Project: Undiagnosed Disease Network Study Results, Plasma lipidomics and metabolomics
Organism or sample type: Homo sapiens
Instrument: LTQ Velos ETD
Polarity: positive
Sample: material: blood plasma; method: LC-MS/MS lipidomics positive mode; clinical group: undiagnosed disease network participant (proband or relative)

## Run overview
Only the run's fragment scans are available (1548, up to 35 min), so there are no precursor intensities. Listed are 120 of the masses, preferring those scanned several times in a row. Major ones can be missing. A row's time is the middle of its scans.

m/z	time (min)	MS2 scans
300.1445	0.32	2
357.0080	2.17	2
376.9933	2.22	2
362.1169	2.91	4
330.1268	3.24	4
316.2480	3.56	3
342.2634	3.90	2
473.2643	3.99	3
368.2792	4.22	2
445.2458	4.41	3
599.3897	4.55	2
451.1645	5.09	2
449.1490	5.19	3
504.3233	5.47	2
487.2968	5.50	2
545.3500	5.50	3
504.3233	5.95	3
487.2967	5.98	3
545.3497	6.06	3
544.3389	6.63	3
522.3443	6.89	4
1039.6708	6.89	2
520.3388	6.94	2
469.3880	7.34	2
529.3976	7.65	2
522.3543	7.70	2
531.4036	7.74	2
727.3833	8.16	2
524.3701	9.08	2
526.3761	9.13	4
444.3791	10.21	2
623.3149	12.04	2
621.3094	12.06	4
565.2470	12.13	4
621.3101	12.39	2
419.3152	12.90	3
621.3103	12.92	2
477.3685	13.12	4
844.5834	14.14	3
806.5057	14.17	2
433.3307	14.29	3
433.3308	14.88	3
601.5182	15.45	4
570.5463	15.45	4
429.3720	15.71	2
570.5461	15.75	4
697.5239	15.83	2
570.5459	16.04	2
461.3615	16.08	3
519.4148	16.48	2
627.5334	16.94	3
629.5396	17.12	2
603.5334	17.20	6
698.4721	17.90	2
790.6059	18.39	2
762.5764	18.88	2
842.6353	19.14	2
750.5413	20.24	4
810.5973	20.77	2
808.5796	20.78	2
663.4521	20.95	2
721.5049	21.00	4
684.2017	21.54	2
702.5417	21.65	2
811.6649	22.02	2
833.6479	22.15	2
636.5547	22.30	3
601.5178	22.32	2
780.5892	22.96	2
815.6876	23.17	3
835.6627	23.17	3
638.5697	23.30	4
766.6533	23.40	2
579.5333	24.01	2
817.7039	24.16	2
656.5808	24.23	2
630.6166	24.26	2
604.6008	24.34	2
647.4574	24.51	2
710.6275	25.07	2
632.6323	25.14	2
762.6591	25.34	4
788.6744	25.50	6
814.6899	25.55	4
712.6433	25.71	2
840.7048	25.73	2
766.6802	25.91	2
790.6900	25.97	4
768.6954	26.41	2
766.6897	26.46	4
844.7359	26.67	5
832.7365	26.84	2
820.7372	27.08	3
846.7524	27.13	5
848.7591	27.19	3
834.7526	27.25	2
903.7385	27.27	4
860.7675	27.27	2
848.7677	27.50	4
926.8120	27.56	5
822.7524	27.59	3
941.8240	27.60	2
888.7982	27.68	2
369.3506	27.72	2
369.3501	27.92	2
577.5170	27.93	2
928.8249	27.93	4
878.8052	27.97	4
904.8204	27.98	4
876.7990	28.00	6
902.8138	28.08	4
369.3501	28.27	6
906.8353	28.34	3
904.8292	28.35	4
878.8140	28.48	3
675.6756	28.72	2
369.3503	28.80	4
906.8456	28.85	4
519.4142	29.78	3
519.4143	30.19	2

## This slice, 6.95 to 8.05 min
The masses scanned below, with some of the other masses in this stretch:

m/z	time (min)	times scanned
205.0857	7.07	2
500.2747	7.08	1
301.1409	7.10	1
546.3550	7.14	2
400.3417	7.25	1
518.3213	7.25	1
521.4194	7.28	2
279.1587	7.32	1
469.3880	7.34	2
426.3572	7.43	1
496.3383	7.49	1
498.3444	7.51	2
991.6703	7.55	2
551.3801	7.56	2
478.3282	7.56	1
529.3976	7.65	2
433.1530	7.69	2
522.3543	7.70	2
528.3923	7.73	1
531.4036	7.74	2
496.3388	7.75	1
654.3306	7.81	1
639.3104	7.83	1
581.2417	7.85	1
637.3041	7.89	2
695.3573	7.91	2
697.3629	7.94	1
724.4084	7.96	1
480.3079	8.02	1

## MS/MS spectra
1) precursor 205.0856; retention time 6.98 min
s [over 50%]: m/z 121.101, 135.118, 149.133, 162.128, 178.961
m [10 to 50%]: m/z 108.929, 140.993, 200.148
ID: Tentative composition C12H13O3+. A better scan would help confirm this.

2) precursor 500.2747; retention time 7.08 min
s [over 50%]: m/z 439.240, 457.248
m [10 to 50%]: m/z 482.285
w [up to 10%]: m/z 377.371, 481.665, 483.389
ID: Tentative composition C23H44NNaO7P+. A better scan would help confirm this. Some main peaks are unassigned, so the spectrum may be mixed.

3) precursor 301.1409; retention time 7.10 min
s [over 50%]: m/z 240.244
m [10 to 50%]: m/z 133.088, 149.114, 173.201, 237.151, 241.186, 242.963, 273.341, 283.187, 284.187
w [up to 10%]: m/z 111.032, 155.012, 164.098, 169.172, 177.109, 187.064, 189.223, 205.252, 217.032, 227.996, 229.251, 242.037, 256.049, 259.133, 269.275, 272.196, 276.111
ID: Composition C16H22NaO4+; not identified further. Another ion of the same compound would help confirm this. Some main peaks are unassigned, so the spectrum may be mixed.

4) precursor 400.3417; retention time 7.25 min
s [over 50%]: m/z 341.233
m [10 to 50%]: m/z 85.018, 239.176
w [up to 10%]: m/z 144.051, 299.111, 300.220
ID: Composition C23H46NO4+; not identified further. A better scan would help confirm this. Some main peaks are unassigned, so the spectrum may be mixed.

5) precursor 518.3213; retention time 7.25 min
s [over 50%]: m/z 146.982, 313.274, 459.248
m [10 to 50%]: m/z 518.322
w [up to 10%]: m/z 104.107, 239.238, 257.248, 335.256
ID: Tentatively the lipid LPC 16:0 (C24H50NO7P, [M+Na]+). Estimated probability 0.64.
Peak assignments:
- 146.982 C2H5NaO4P+
- 313.274 C19H37O3+
- 459.248 C21H41NaO7P+ loss of C3H9N
- 518.322 precursor

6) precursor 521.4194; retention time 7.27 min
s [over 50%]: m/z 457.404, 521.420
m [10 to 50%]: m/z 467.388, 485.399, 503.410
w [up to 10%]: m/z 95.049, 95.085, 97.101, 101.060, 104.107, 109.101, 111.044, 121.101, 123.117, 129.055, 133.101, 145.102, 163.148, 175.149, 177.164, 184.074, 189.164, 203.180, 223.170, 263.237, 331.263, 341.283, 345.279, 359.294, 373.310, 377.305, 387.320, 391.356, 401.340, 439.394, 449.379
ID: Tentative composition C32H57O5+. Estimated probability 0.89.
Peak assignments:
- 95.049 C6H7O+
- 95.085 C7H11+
- 97.101 C7H13+
- 101.060 C5H9O2+
- 109.101 C8H13+
- 111.044 C6H7O2+
- 121.101 C9H13+
- 123.117 C9H15+
- 129.055 C6H9O3+
- 133.101 C10H13+
- 145.102 C11H13+
- 163.148 C12H19+
- 175.149 C13H19+
- 177.164 C13H21+
- 189.164 C14H21+
- 203.180 C15H23+
- 223.170 C14H23O2+
- 263.237 C18H31O+
- 331.263 C22H35O2+ loss of C10H22O3
- 345.279 C23H37O2+ loss of C9H20O3
- 359.294 C24H39O2+ loss of C8H18O3
- 373.310 C25H41O2+ loss of C7H16O3
- 377.305 C24H41O3+ loss of C8H16O2
- 391.356 C26H47O2+ loss of C6H10O3
- 401.340 C27H45O2+ loss of C5H12O3
- 439.394 C31H51O+
- 449.379 C32H49O+
- 457.404 C31H53O2+ loss of CH2O2 + H2O
- 467.388 C32H51O2+ loss of 3 H2O
- 485.399 C32H53O3+ loss of 2 H2O
- 503.410 C32H55O4+ loss of H2O
- 521.420 precursor

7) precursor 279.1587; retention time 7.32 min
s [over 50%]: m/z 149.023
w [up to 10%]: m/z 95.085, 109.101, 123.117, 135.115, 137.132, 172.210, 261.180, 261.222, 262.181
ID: Tentatively Dibutyl phthalate, CCCCOC(=O)c1ccccc1C(=O)OCCCC or a related isomer (C16H22O4, [M+H]+). Estimated probability 0.52. Likely class: Benzene and substituted derivatives.
Peak assignments:
- 149.023 C8H5O3+ loss of C8H18O

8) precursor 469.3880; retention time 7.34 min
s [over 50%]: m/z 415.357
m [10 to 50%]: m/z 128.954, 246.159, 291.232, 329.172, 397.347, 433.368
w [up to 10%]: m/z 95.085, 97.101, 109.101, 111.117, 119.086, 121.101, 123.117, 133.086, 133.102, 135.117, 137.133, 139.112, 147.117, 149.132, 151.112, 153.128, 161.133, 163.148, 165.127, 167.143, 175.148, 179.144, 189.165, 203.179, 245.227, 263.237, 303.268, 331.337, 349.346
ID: Tentative composition C28H53O5+. Estimated probability 0.71.
Peak assignments:
- 95.085 C7H11+
- 97.101 C7H13+
- 109.101 C8H13+
- 111.117 C8H15+
- 121.101 C9H13+
- 123.117 C9H15+
- 133.102 C10H13+
- 135.117 C10H15+
- 147.117 C11H15+
- 149.132 C11H17+
- 151.112 C10H15O+
- 153.128 C10H17O+
- 161.133 C12H17+
- 165.127 C11H17O+
- 167.143 C11H19O+
- 175.148 C13H19+
- 179.144 C12H19O+
- 245.227 C18H29+
- 263.237 C18H31O+
- 331.337 C24H43+ loss of C4H10O5
- 349.346 C24H45O+ loss of C4H8O4
- 397.347 C28H45O+
- 415.357 C28H47O2+ loss of 3 H2O
- 433.368 C28H49O3+ loss of 2 H2O

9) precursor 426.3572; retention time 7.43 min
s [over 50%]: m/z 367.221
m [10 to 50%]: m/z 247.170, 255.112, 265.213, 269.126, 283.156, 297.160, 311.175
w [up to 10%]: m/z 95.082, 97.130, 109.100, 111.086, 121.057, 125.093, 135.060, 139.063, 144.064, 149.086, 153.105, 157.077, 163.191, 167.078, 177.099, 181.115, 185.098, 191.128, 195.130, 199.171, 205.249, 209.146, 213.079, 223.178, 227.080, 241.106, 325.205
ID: Tentative composition C25H48NO4+. A better scan would help confirm this. Some main peaks are unassigned, so the spectrum may be mixed.

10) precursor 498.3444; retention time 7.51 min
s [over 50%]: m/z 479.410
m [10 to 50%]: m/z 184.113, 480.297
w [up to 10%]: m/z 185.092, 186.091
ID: Tentative composition C27H48NO7+. A better scan would help confirm this. Some main peaks are unassigned, so the spectrum may be mixed.

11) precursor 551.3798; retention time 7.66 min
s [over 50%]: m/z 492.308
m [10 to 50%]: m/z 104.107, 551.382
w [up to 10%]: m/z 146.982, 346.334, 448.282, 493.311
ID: Mass differences fit C3H9N to 492.308. Low-mass fragments fit 104.107 C5H14NO+. No confident formula. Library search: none.

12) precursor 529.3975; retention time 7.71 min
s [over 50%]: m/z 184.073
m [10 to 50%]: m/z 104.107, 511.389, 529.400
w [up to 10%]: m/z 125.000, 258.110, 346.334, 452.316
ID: Mass differences fit H2O to 511.389. Low-mass fragments fit 104.107 C5H14NO+. Tentative formulas, best first: C25H58N2O7P+ 0.48. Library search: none.

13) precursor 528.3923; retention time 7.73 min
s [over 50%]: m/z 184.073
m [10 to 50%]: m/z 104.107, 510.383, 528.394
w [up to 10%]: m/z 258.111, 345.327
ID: Mass differences fit H2O to 510.383. Low-mass fragments fit 104.107 C5H14NO+. No confident formula. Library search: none.

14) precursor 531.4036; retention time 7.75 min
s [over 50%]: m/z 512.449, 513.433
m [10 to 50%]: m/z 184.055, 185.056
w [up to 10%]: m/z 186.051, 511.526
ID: Tentative composition C33H55O5+. A better scan would help confirm this. Some main peaks are unassigned, so the spectrum may be mixed.

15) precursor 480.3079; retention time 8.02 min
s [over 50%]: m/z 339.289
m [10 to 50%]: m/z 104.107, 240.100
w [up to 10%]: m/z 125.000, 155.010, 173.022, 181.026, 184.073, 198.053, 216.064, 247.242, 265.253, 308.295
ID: Composition C23H47NO7P+; not identified further. Estimated probability 1.00. Likely class: Glycerophospholipids.
Peak assignments:
- 104.107 C5H14NO+
- 155.010 C3H8O5P+
- 181.026 C5H10O5P+
- 184.073 C5H15NO4P+
- 240.100 C8H19NO5P+
- 308.295 C20H38NO+ loss of C3H9O6P
- 339.289 C21H39O3+ loss of C2H8NO4P

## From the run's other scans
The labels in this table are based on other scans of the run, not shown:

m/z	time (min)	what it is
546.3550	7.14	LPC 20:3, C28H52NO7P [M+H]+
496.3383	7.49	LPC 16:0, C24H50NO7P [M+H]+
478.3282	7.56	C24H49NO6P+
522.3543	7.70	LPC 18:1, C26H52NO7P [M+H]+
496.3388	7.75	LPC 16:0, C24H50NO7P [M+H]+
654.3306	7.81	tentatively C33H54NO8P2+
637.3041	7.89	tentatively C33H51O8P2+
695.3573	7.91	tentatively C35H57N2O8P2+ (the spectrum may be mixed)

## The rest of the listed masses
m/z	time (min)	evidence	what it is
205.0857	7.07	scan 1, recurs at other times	tentatively C12H13O3+ (perhaps background, or a peak's tail)
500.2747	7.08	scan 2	tentatively C23H44NNaO7P+ (the spectrum may be mixed)
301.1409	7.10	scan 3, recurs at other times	probably C16H22NaO4+ (the spectrum may be mixed) (perhaps background, or a peak's tail)
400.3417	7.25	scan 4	probably C23H46NO4+ (the spectrum may be mixed)
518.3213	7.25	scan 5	tentatively LPC 16:0, C24H50NO7P [M+Na]+
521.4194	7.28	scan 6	tentatively C32H57O5+
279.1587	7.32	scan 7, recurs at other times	tentatively Dibutyl phthalate or an isomer, C16H22O4 [M+H]+, usually a lab contaminant (perhaps background, or a peak's tail)
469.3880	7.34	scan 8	tentatively C28H53O5+
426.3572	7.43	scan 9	tentatively C25H48NO4+ (the spectrum may be mixed)
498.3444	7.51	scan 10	tentatively C27H48NO7+ (the spectrum may be mixed)
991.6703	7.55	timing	probably [2M+H]+ of the molecule that gives 496.3383 (LPC 16:0)
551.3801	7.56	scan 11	unknown
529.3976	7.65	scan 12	unknown
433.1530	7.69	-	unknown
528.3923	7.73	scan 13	unknown
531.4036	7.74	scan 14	tentatively C33H55O5+ (the spectrum may be mixed)
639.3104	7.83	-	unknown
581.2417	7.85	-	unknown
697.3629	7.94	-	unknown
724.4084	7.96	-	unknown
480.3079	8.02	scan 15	C23H47NO7P+

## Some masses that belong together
- At 7.49 min, 2 masses probably come from one molecule, LPC 16:0 (C24H50NO7P): 496.3383 [M+H]+ and 991.6703 [2M+H]+.